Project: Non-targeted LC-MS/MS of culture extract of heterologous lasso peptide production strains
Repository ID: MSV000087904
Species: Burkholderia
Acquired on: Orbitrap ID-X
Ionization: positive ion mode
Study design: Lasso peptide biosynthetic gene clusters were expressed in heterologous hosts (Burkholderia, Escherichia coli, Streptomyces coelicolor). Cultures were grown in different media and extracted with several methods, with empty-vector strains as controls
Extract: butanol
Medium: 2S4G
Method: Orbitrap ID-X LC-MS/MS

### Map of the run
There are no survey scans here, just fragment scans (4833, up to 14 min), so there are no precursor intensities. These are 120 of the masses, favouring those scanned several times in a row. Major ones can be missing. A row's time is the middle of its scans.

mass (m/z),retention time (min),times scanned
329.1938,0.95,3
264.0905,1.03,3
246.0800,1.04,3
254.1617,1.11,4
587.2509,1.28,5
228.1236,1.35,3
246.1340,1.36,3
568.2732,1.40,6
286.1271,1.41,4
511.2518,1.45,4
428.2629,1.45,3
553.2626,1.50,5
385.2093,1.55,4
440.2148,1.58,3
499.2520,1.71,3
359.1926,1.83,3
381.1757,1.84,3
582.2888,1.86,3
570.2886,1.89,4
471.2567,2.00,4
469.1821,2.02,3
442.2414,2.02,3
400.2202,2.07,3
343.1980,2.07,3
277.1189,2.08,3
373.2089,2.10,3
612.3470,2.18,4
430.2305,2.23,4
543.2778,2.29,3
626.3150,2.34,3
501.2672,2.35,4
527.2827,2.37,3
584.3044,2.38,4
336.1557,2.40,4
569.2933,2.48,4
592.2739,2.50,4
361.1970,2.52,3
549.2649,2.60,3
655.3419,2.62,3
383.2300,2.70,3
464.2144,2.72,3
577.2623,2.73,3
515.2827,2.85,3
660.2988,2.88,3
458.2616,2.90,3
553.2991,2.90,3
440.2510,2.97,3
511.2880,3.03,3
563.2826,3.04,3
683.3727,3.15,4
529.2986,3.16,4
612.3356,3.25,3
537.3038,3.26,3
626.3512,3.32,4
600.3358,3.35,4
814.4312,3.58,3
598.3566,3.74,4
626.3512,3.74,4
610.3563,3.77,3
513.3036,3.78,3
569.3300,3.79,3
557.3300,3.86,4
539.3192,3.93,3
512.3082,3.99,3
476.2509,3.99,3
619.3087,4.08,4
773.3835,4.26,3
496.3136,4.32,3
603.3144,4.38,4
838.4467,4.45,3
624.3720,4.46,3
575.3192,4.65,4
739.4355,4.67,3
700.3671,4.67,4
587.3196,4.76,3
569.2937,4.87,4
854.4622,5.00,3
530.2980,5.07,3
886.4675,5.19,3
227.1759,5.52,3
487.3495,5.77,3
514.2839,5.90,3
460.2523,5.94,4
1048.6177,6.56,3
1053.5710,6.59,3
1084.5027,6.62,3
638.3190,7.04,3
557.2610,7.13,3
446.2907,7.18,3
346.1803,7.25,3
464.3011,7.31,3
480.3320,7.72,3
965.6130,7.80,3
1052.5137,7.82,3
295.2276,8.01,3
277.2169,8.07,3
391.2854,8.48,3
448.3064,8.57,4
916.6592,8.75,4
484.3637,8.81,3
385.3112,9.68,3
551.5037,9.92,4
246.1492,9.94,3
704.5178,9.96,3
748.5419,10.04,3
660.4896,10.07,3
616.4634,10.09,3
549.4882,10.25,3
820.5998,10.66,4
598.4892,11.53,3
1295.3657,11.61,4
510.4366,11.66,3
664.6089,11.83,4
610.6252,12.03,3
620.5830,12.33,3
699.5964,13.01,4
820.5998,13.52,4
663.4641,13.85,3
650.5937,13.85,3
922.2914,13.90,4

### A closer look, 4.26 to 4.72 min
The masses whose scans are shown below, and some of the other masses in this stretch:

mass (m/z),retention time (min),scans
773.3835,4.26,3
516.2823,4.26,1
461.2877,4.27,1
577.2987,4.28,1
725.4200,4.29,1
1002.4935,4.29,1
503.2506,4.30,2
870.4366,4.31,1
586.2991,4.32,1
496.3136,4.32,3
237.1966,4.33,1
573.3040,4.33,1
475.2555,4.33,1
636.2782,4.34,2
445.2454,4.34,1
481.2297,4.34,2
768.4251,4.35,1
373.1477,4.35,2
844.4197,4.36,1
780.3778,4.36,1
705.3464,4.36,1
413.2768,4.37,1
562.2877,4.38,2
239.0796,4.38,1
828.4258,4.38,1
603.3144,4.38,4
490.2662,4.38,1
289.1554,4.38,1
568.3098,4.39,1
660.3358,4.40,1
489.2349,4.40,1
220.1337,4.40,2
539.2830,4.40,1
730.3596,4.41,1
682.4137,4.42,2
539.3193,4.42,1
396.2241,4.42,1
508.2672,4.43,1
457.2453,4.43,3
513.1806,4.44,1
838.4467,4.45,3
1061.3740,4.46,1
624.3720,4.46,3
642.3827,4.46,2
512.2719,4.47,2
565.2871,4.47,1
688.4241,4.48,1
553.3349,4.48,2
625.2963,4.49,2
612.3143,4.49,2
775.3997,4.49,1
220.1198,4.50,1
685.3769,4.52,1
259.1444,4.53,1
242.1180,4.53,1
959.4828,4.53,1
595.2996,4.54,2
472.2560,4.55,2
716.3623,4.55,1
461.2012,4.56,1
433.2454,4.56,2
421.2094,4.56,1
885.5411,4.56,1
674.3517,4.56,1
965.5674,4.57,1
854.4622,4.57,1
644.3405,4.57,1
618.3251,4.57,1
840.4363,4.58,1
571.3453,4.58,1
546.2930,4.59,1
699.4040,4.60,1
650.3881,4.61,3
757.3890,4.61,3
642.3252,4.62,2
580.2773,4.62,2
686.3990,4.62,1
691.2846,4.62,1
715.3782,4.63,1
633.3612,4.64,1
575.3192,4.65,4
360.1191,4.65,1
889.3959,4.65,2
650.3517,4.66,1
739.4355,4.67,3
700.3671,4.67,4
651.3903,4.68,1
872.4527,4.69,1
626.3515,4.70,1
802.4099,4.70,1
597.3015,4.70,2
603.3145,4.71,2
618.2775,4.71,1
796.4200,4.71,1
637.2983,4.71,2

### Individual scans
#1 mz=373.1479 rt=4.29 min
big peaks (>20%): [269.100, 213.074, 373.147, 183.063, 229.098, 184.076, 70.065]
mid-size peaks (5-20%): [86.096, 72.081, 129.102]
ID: Low-mass fragments fit 129.102 C6H13N2O+, 86.096 C5H12N+, 72.081 C4H10N+, 70.065 C4H8N+.

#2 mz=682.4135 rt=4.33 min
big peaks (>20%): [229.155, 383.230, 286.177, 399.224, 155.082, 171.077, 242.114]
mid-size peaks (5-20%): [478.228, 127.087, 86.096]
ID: Tentative composition C32H56N7O9+. This ion alone may not settle the call.
Fragment ions:
- m/z 86.096 C5H12N+
- m/z 127.087 C6H11N2O+
- m/z 155.082 C7H11N2O2+
- m/z 171.077 C7H11N2O3+
- m/z 229.155 C11H21N2O3+
- m/z 242.114 C10H16N3O4+
- m/z 383.230 C18H31N4O5+
- m/z 399.224 C18H31N4O6+
- m/z 478.228 C22H32N5O7+

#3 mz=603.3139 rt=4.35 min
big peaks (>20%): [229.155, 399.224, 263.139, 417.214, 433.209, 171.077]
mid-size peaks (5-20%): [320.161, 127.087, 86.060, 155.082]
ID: Likely formula C29H42N6O8 ([M+H]+, ion C29H43N6O8+).
Fragment ions:
- m/z 86.060 C4H8NO+
- m/z 127.087 C6H11N2O+
- m/z 155.082 C7H11N2O2+
- m/z 171.077 C7H11N2O3+
- m/z 229.155 C11H21N2O3+
- m/z 263.139 C14H19N2O3+
- m/z 320.161 C16H22N3O4+
- m/z 399.224 C18H31N4O6+
- m/z 417.214 C21H29N4O5+
- m/z 433.209 C21H29N4O6+

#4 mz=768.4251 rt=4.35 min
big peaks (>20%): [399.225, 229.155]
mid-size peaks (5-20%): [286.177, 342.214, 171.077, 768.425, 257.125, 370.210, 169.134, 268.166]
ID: Low-mass fragments fit 171.077 C7H11N2O3+, 169.134 C9H17N2O+.

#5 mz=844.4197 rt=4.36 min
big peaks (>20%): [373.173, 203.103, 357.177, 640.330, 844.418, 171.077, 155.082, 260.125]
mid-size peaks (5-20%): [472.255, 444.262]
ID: Tentative composition C39H58N9O12+.
Fragment ions:
- m/z 155.082 C7H11N2O2+
- m/z 171.077 C7H11N2O3+
- m/z 203.103 C8H15N2O4+
- m/z 640.330 C28H46N7O10+
- m/z 844.418 C39H58N9O12+ (precursor)

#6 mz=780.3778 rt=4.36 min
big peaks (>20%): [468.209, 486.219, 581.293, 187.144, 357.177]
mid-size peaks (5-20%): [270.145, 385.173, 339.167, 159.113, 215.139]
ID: Low-mass fragments fit 159.113 C7H15N2O2+.

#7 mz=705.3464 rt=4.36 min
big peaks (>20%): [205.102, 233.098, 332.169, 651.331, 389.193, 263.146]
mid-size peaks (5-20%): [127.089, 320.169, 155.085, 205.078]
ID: Low-mass fragments fit 155.085 C12H11+.

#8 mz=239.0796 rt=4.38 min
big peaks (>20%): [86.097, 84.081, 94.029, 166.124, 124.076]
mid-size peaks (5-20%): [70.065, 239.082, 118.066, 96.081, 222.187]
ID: Low-mass fragments fit 124.076 C7H10NO+, 118.066 C8H8N+, 96.081 C6H10N+, 94.029 C5H4NO+, 86.097 C5H12N+, 84.081 C5H10N+, 70.065 C4H8N+.

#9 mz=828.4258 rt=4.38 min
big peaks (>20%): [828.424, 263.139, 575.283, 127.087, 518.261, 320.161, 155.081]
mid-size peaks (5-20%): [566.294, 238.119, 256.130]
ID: Low-mass fragments fit 155.081 C7H11N2O2+, 127.087 C6H11N2O+.

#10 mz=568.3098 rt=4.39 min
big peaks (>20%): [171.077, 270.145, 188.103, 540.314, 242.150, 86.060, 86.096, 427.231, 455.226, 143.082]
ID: Mass differences fit CO to 540.314. Low-mass fragments fit 171.077 C7H11N2O3+, 143.082 C6H11N2O2+, 86.096 C5H12N+, 86.060 C4H8NO+.

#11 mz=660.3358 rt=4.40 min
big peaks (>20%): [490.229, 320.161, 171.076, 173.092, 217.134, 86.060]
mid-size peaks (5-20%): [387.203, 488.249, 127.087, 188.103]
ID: Likely formula C31H45N7O9 ([M+H]+, ion C31H46N7O9+).
Fragment ions:
- m/z 86.060 C4H8NO+
- m/z 127.087 C6H11N2O+
- m/z 171.076 C7H11N2O3+
- m/z 173.092 C7H13N2O3+
- m/z 188.103 C7H14N3O3+
- m/z 217.134 C13H17N2O+
- m/z 320.161 C16H22N3O4+
- m/z 488.249 C24H34N5O6+
- m/z 490.229 C23H32N5O7+

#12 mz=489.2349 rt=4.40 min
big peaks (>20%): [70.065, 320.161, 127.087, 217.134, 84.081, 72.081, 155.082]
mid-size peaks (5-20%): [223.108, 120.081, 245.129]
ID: Tentatively Cepaciachelin, NCCCCNC(=O)C(CCCCNC(=O)c1cccc(O)c1O)NC(=O)c1cccc(O)c1O (C24H32N4O7, [M+H]+). This scan alone may not settle the call.
Possible structures for C24H32N4O7 [M+H]+ (probability):
- Cepaciachelin, NCCCCNC(=O)C(CCCCNC(=O)c1cccc(O)c1O)NC(=O)c1cccc(O)c1O 0.63
- not listed 0.37
Fragment ions:
- m/z 70.065 C4H8N+
- m/z 72.081 C4H10N+
- m/z 84.081 C5H10N+
- m/z 120.081 C8H10N+
- m/z 127.087 C6H11N2O+
- m/z 155.082 C7H11N2O2+
- m/z 217.134 C13H17N2O+
- m/z 223.108 C11H15N2O3+
- m/z 245.129 C14H17N2O2+
- m/z 320.161 C16H22N3O4+

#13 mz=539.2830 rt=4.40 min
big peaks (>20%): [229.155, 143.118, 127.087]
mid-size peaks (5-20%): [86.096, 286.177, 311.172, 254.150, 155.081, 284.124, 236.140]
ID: Formula candidates: C24H39N6O8+ 0.22. Low-mass fragments fit 155.081 C7H11N2O2+, 143.118 C7H15N2O+, 127.087 C6H11N2O+, 86.096 C5H12N+.

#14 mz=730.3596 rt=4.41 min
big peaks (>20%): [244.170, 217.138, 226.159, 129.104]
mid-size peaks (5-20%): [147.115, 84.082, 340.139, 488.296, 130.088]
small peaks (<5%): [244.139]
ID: Likely formula C35H51N7O8S ([M+H]+, ion C35H52N7O8S+).
Possible structures for C35H51N7O8S [M+H]+ (probability):
- CSCCC(NC(=O)C1CCC(=O)N1)C(=O)N1CCCC1C(=O)NC(Cc1ccccc1)C(=O)N1CCCC1C(=O)NC(CCCCN)C(=O)O (in silico) 0.20
- not listed 0.80
Fragment ions:
- m/z 217.138 C10H21N2OS+
- m/z 226.159 C16H20N+
- m/z 244.170 C16H22NO+

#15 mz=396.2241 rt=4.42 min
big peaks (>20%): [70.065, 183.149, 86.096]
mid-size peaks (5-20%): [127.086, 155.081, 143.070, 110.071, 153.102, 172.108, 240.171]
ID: Likely formula C18H29N5O5 ([M+H]+, ion C18H30N5O5+).
Possible structures for C18H29N5O5 [M+H]+ (probability):
- CCC(C)C1NC(=O)CNC(=O)C2CCCN2C(=O)C(C)NC(=O)CNC1=O (in silico) 0.05
- CCC(C)C1NC(=O)CNC(=O)C(C)NC(=O)CNC(=O)C2CCCN2C1=O (in silico) 0.04
- CC(C)CC1NC(=O)C2CCCN2C(=O)CNC(=O)CNC(=O)C(C)NC1=O (in silico) 0.03
- not listed 0.88
Fragment ions:
- m/z 70.065 C4H8N+
- m/z 86.096 C5H12N+
- m/z 110.071 C5H8N3+
- m/z 127.086 C6H11N2O+
- m/z 143.070 C7H11O3+
- m/z 153.102 C8H13N2O+
- m/z 155.081 C7H11N2O2+
- m/z 172.108 C7H14N3O2+
- m/z 183.149 C10H19N2O+
- m/z 240.171 C12H22N3O2+

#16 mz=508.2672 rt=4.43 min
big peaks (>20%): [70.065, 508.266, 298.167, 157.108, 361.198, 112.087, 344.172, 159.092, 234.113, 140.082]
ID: [M+H]+ of C26H33N7O4; a weak lead is NC(N)=NCCCC(N)C(=O)NC(Cc1c[nH]c2ccccc12)C(=O)NC(Cc1ccccc1)C(=O)O or something close to it.
Fragment ions:
- m/z 70.065 C4H8N+
- m/z 112.087 C5H10N3+
- m/z 140.082 C6H10N3O+
- m/z 157.108 C6H13N4O+
- m/z 159.092 C10H11N2+
- m/z 234.113 C13H16NO3+
- m/z 298.167 C16H20N5O+
- m/z 344.172 C17H22N5O3+
- m/z 361.198 C17H25N6O3+
- m/z 508.266 C26H34N7O4+ (precursor)

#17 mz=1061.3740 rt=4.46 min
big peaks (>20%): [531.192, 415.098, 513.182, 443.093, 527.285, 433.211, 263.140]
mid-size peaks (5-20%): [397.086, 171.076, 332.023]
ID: Possibly a dimer of the ion at 531.192. Low-mass fragments fit 171.076 C7H11N2O3+.

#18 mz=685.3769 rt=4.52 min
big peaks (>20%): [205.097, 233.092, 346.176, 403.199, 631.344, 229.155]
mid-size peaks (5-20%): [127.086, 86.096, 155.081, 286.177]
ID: Mass differences fit 3 H2O to 631.344. Low-mass fragments fit 155.081 C7H11N2O2+, 127.086 C6H11N2O+, 86.096 C5H12N+.

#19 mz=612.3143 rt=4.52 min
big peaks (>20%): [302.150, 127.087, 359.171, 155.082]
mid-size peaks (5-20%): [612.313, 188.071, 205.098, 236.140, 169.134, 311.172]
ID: Formula candidates: C29H46N3O11+ 0.21; C30H42N7O7+ 0.08. Low-mass fragments fit 169.134 C9H17N2O+, 155.082 C7H11N2O2+, 127.087 C6H11N2O+.

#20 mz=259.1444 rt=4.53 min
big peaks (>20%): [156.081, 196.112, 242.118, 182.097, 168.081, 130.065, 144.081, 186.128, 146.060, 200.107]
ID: Likely formula C15H18N2O2 ([M+H]+, ion C15H19N2O2+).
Possible structures for C15H18N2O2 [M+H]+ (probability):
- CCCC1NC(C(=O)O)Cc2c1[nH]c1ccccc21 0.29
- CCC1(C)NC(C(=O)O)Cc2c1[nH]c1ccccc21 0.09
- CC(C)C1NC(C(=O)O)Cc2c1[nH]c1ccccc21 0.05
- not listed 0.57
Fragment ions:
- m/z 130.065 C9H8N+
- m/z 144.081 C10H10N+
- m/z 146.060 C9H8NO+
- m/z 156.081 C11H10N+
- m/z 168.081 C12H10N+
- m/z 182.097 C13H12N+
- m/z 186.128 C13H16N+
- m/z 196.112 C14H14N+
- m/z 200.107 C13H14NO+
- m/z 242.118 C15H16NO2+

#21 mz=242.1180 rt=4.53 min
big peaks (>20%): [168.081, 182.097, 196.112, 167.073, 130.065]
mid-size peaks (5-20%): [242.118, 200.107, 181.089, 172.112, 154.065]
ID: Elutes with scan 20, and together they fit one molecule, C15H18N2O2, as [M+H]+ there and [M+H-NH3]+ here. So this ion is probably C15H16NO2+.
Fragment ions:
- m/z 130.065 C9H8N+
- m/z 154.065 C11H8N+
- m/z 167.073 C12H9N+•
- m/z 168.081 C12H10N+
- m/z 172.112 C12H14N+
- m/z 181.089 C13H11N+•
- m/z 182.097 C13H12N+
- m/z 196.112 C14H14N+
- m/z 200.107 C13H14NO+
- m/z 242.118 C15H16NO2+ (precursor)

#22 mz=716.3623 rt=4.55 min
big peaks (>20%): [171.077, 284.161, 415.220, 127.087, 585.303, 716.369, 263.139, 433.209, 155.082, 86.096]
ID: Likely formula C34H49N7O10 ([M+H]+, ion C34H50N7O10+).
Fragment ions:
- m/z 86.096 C5H12N+
- m/z 127.087 C6H11N2O+
- m/z 155.082 C7H11N2O2+
- m/z 171.077 C7H11N2O3+
- m/z 263.139 C14H19N2O3+
- m/z 415.220 C18H31N4O7+
- m/z 585.303 C29H41N6O7+
- m/z 716.369 C34H50N7O10+ (precursor)

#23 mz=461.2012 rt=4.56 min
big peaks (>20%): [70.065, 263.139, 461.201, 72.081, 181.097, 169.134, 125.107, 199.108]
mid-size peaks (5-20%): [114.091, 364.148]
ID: Tentative composition C20H30N4NaO7+. This scan alone may not settle the call.
Fragment ions:
- m/z 70.065 C4H8N+
- m/z 72.081 C4H10N+
- m/z 114.091 C6H12NO+
- m/z 125.107 C7H13N2+
- m/z 169.134 C9H17N2O+
- m/z 181.097 C9H13N2O2+
- m/z 199.108 C9H15N2O3+
- m/z 263.139 C14H19N2O3+
- m/z 364.148 C15H23N3NaO6+
- m/z 461.201 C20H30N4NaO7+ (precursor)

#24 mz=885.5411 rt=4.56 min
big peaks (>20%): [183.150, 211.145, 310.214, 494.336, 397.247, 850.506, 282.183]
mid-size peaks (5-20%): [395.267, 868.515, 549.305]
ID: Mass differences fit NH3 to 868.515.

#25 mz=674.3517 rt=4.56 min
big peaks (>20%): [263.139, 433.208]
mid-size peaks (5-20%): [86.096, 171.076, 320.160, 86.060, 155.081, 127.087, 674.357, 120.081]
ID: Likely formula C32H47N7O9 ([M+H]+, ion C32H48N7O9+).
Fragment ions:
- m/z 86.060 C4H8NO+
- m/z 86.096 C5H12N+
- m/z 120.081 C8H10N+
- m/z 127.087 C6H11N2O+
- m/z 155.081 C7H11N2O2+
- m/z 171.076 C7H11N2O3+
- m/z 263.139 C14H19N2O3+
- m/z 320.160 C16H22N3O4+
- m/z 433.208 C21H29N4O6+
- m/z 674.357 C32H48N7O9+ (precursor)

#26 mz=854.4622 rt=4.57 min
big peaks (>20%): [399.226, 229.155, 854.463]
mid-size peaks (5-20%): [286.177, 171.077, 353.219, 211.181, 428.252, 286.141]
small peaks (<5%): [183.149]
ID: Likely formula C38H63N9O13 ([M+H]+, ion C38H64N9O13+).
Fragment ions:
- m/z 171.077 C7H11N2O3+
- m/z 183.149 C10H19N2O+
- m/z 211.181 C12H23N2O+
- m/z 229.155 C11H21N2O3+
- m/z 399.226 C19H27N8O2+
- m/z 428.252 C20H30N9O2+
- m/z 854.463 C38H64N9O13+ (precursor)

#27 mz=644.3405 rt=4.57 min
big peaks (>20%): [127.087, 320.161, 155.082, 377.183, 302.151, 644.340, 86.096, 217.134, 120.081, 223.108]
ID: Tentative composition C31H46N7O8+. This ion alone may not settle the call.
Fragment ions:
- m/z 86.096 C5H12N+
- m/z 120.081 C8H10N+
- m/z 127.087 C6H11N2O+
- m/z 155.082 C7H11N2O2+
- m/z 217.134 C13H17N2O+
- m/z 223.108 C11H15N2O3+
- m/z 302.151 C16H20N3O3+
- m/z 377.183 C18H25N4O5+
- m/z 644.340 C31H46N7O8+ (precursor)

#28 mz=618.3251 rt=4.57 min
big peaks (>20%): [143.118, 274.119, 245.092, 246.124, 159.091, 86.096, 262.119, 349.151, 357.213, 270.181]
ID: Likely formula C29H43N7O8 ([M+H]+, ion C29H44N7O8+).
Fragment ions:
- m/z 86.096 C5H12N+
- m/z 143.118 C7H15N2O+
- m/z 159.091 C10H11N2+
- m/z 245.092 C13H13N2O3+
- m/z 246.124 C13H16N3O2+
- m/z 262.119 C13H16N3O3+
- m/z 270.181 C13H24N3O3+
- m/z 274.119 C14H16N3O3+
- m/z 349.151 C16H21N4O5+
- m/z 357.213 C16H29N4O5+

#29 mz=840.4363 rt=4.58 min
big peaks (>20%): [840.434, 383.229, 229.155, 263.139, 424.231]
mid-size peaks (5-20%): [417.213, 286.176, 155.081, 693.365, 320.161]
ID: Low-mass fragments fit 155.081 C7H11N2O2+.

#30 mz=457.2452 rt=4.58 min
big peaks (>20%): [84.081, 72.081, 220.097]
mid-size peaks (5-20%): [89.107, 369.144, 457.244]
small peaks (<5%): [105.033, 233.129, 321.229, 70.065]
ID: Likely formula C24H32N4O5 ([M+H]+, ion C24H33N4O5+).
Fragment ions:
- m/z 72.081 C4H10N+
- m/z 84.081 C5H10N+
- m/z 89.107 C4H13N2+
- m/z 105.033 C7H5O+
- m/z 220.097 C12H14NO3+
- m/z 369.144 C20H21N2O5+
- m/z 457.244 C24H33N4O5+ (precursor)

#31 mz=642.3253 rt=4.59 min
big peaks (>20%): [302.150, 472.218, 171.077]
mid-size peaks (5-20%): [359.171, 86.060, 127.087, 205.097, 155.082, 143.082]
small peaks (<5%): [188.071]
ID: Low-mass fragments fit 171.077 C7H11N2O3+, 155.082 C7H11N2O2+, 143.082 C6H11N2O2+, 127.087 C6H11N2O+, 86.060 C4H8NO+.

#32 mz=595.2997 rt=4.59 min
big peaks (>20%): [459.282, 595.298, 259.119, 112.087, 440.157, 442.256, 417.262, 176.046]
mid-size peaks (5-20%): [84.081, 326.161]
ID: Formula candidates: C28H43N4O10+ 0.19; C29H47N4O5S2+ 0.17. Low-mass fragments fit 112.087 C5H10N3+, 84.081 C5H10N+.

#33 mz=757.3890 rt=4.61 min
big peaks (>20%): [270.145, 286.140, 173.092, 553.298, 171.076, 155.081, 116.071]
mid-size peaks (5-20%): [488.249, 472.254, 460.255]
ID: Tentative composition C36H53N8O10+.
Fragment ions:
- m/z 116.071 C5H10NO2+
- m/z 155.081 C7H11N2O2+
- m/z 171.076 C7H11N2O3+
- m/z 173.092 C7H13N2O3+
- m/z 270.145 C12H20N3O4+
- m/z 553.298 C25H41N6O8+

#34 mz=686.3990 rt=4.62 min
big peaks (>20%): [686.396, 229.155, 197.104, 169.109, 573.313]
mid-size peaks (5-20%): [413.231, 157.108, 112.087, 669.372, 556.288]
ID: [M+H]+ of C33H51N9O7; a weak lead is CCC(C)C(NC(=O)C1CCCN1C(=O)C(Cc1ccccc1)NC(=O)C1CCCN1C(=O)CNC(=O)C(N)CCCNC(=N)N)C(=O)O or something close to it. Class: Polypeptides.
Fragment ions:
- m/z 112.087 C5H10N3+
- m/z 157.108 C6H13N4O+
- m/z 169.109 C7H13N4O+
- m/z 197.104 C8H13N4O2+
- m/z 229.155 C11H21N2O3+
- m/z 556.288 C27H38N7O6+
- m/z 573.313 C27H41N8O6+
- m/z 669.372 C33H49N8O7+
- m/z 686.396 C33H52N9O7+ (precursor)

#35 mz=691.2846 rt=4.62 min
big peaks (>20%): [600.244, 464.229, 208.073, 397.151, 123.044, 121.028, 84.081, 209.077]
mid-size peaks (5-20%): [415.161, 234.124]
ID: Low-mass fragments fit 123.044 C7H7O2+, 84.081 C5H10N+.

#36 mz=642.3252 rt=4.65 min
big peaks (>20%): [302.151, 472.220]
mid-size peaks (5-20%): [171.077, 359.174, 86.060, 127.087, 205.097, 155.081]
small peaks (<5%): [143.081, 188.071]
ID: Low-mass fragments fit 171.077 C7H11N2O3+, 155.081 C7H11N2O2+, 127.087 C6H11N2O+, 86.060 C4H8NO+.

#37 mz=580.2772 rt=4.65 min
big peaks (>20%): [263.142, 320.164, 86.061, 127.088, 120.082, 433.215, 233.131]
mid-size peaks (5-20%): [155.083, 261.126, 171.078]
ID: Likely formula C30H37N5O7 ([M+H]+, ion C30H38N5O7+).
Possible structures for C30H37N5O7 [M+H]+ (probability):
- NC(Cc1ccccc1)C(=O)N1CC(O)CC1C(=O)NCC(=O)N1CCCC1C(=O)NC(Cc1ccccc1)C(=O)O (in silico) 0.20
- NC(Cc1ccccc1)C(=O)N1CCC(O)C1C(=O)NCC(=O)N1CCCC1C(=O)NC(Cc1ccccc1)C(=O)O (in silico) 0.03
- not listed 0.77
Fragment ions:
- m/z 86.061 C4H8NO+
- m/z 120.082 C8H10N+
- m/z 127.088 C6H11N2O+
- m/z 261.126 C17H15N3+•
- m/z 263.142 C17H17N3+•
- m/z 320.164 C21H22NO2+
- m/z 433.215 C29H27N3O+•

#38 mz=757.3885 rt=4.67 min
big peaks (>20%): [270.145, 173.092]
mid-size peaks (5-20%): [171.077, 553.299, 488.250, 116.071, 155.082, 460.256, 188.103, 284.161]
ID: Tentative composition C36H53N8O10+.
Fragment ions:
- m/z 116.071 C5H10NO2+
- m/z 155.082 C7H11N2O2+
- m/z 171.077 C7H11N2O3+
- m/z 173.092 C7H13N2O3+
- m/z 188.103 C7H14N3O3+
- m/z 553.299 C25H41N6O8+

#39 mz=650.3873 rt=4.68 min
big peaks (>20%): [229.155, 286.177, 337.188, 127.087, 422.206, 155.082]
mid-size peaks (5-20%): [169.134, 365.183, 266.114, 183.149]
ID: Likely formula C31H51N7O8 ([M+H]+, ion C31H52N7O8+). Class: Polypeptides. This scan alone may not settle the call.
Fragment ions:
- m/z 127.087 C6H11N2O+
- m/z 155.082 C7H11N2O2+
- m/z 169.134 C9H17N2O+
- m/z 183.149 C10H19N2O+
- m/z 229.155 C11H21N2O3+
- m/z 337.188 C16H25N4O4+
- m/z 365.183 C17H25N4O5+
- m/z 422.206 C21H30N2O7+•

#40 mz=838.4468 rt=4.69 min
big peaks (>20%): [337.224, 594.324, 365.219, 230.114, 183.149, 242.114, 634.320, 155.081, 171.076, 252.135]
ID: Likely formula C41H59N9O10 ([M+H]+, ion C41H60N9O10+).
Possible structures for C41H59N9O10 [M+H]+ (probability):
- CCC(C)C(NC(=O)C1CCCN1C(=O)CNC(=O)C1CCCN1C(=O)C(Cc1ccccc1)NC(=O)C1CCCN1)C(=O)N1CCCC1C(=O)NC(CC(N)=O)C(=O)O 0.25
- CC(C)CC(NC(=O)C1CCCN1C(=O)CNC(=O)C1CCCN1C(=O)C(Cc1ccccc1)NC(=O)C1CCCN1)C(=O)N1CCCC1C(=O)NC(CC(N)=O)C(=O)O (in silico) 0.04
- not listed 0.71
Fragment ions:
- m/z 155.081 C7H11N2O2+
- m/z 171.076 C7H11N2O3+
- m/z 183.149 C10H19N2O+
- m/z 230.114 C9H16N3O4+
- m/z 242.114 C10H16N3O4+
- m/z 252.135 C12H18N3O3+
- m/z 337.224 C17H29N4O3+
- m/z 634.320 C29H44N7O9+

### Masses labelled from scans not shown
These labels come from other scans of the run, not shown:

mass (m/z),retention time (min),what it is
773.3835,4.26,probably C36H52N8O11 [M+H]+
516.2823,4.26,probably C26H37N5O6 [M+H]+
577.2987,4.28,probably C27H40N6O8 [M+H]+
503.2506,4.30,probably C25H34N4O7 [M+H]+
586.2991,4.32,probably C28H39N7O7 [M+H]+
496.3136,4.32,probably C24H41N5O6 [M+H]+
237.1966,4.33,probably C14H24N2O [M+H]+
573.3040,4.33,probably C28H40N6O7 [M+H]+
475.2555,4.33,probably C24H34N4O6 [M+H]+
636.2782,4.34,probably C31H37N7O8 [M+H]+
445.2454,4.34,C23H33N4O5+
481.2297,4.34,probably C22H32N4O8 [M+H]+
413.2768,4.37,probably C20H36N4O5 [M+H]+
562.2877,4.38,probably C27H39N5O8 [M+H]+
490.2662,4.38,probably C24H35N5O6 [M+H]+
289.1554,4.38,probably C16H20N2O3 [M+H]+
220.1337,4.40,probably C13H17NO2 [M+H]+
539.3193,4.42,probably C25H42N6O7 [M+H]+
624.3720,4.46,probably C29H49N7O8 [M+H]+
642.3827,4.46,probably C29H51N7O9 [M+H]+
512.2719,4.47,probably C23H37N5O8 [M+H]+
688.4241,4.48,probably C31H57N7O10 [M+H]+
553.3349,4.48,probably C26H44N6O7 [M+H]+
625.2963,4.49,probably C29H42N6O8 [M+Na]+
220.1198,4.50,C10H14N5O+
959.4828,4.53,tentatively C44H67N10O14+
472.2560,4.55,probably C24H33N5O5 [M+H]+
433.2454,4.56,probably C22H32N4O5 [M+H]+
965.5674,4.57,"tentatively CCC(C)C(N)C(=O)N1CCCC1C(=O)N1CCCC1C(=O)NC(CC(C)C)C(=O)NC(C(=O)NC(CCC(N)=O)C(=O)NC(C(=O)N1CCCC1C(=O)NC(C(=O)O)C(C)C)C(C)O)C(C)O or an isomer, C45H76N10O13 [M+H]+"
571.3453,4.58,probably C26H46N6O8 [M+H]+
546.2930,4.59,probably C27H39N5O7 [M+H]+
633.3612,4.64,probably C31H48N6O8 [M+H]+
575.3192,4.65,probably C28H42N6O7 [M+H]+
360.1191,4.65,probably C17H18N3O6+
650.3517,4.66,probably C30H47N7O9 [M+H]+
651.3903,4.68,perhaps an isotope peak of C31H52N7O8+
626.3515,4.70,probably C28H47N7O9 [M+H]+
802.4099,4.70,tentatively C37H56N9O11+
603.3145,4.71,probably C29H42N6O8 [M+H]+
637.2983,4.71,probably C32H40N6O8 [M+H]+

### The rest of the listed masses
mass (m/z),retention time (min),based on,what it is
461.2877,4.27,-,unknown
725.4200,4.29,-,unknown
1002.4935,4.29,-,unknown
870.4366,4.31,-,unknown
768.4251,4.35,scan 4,unknown
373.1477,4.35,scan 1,unknown
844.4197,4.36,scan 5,tentatively C39H58N9O12+
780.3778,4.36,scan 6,unknown
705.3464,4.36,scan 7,unknown
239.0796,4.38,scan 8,unknown
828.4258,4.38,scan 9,unknown
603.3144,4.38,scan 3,probably C29H42N6O8 [M+H]+
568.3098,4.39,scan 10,unknown
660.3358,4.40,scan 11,probably C31H45N7O9 [M+H]+
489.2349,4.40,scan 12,"tentatively Cepaciachelin, C24H32N4O7 [M+H]+"
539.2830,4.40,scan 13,unknown
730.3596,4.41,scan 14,probably C35H51N7O8S [M+H]+
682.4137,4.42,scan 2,tentatively C32H56N7O9+
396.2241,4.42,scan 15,probably C18H29N5O5 [M+H]+
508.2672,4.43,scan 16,"tentatively NC(N)=NCCCC(N)C(=O)NC(Cc1c[nH]c2ccccc12)C(=O)NC(Cc1ccccc1)C(=O)O or an isomer, C26H33N7O4 [M+H]+"
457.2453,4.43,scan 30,probably C24H32N4O5 [M+H]+
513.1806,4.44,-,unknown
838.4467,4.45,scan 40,probably C41H59N9O10 [M+H]+
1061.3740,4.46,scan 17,unknown
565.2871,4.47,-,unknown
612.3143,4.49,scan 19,unknown
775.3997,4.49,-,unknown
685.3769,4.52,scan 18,unknown
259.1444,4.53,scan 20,probably C15H18N2O2 [M+H]+
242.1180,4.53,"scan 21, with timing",probably [M+H-NH3]+ of the molecule that gives 259.1444 (C15H18N2O2)
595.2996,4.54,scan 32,unknown
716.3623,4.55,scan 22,probably C34H49N7O10 [M+H]+
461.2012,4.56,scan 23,tentatively C20H30N4NaO7+
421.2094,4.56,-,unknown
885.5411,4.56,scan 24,unknown
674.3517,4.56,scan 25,probably C32H47N7O9 [M+H]+
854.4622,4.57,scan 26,probably C38H63N9O13 [M+H]+
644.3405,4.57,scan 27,tentatively C31H46N7O8+
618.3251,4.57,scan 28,probably C29H43N7O8 [M+H]+
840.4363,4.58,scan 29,unknown
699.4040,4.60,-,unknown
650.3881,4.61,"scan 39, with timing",probably [M+NH4]+ of the molecule that gives 633.3612 (C31H48N6O8)
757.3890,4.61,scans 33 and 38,tentatively C36H53N8O10+
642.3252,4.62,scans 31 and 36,unknown
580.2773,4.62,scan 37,probably C30H37N5O7 [M+H]+
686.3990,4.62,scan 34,"tentatively CCC(C)C(NC(=O)C1CCCN1C(=O)C(Cc1ccccc1)NC(=O)C1CCCN1C(=O)CNC(=O)C(N)CCCNC(=N)N)C(=O)O or an isomer, C33H51N9O7 [M+H]+"
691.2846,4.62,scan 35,unknown
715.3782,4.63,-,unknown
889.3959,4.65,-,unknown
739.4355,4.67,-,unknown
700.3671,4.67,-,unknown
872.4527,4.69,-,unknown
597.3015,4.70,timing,probably [M+Na]+ of the molecule that gives 575.3192 (C28H42N6O7)
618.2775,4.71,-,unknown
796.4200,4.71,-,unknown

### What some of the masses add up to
- At 4.53 min, 2 masses probably come from one molecule, C15H18N2O2: 259.1444 [M+H]+ and 242.1180 [M+H-NH3]+.
- At 4.64 min, 2 masses probably come from one molecule, C31H48N6O8: 633.3612 [M+H]+ and 650.3881 [M+NH4]+.
- At 4.65 min, 2 masses probably come from one molecule, C28H42N6O7: 575.3192 [M+H]+ and 597.3015 [M+Na]+.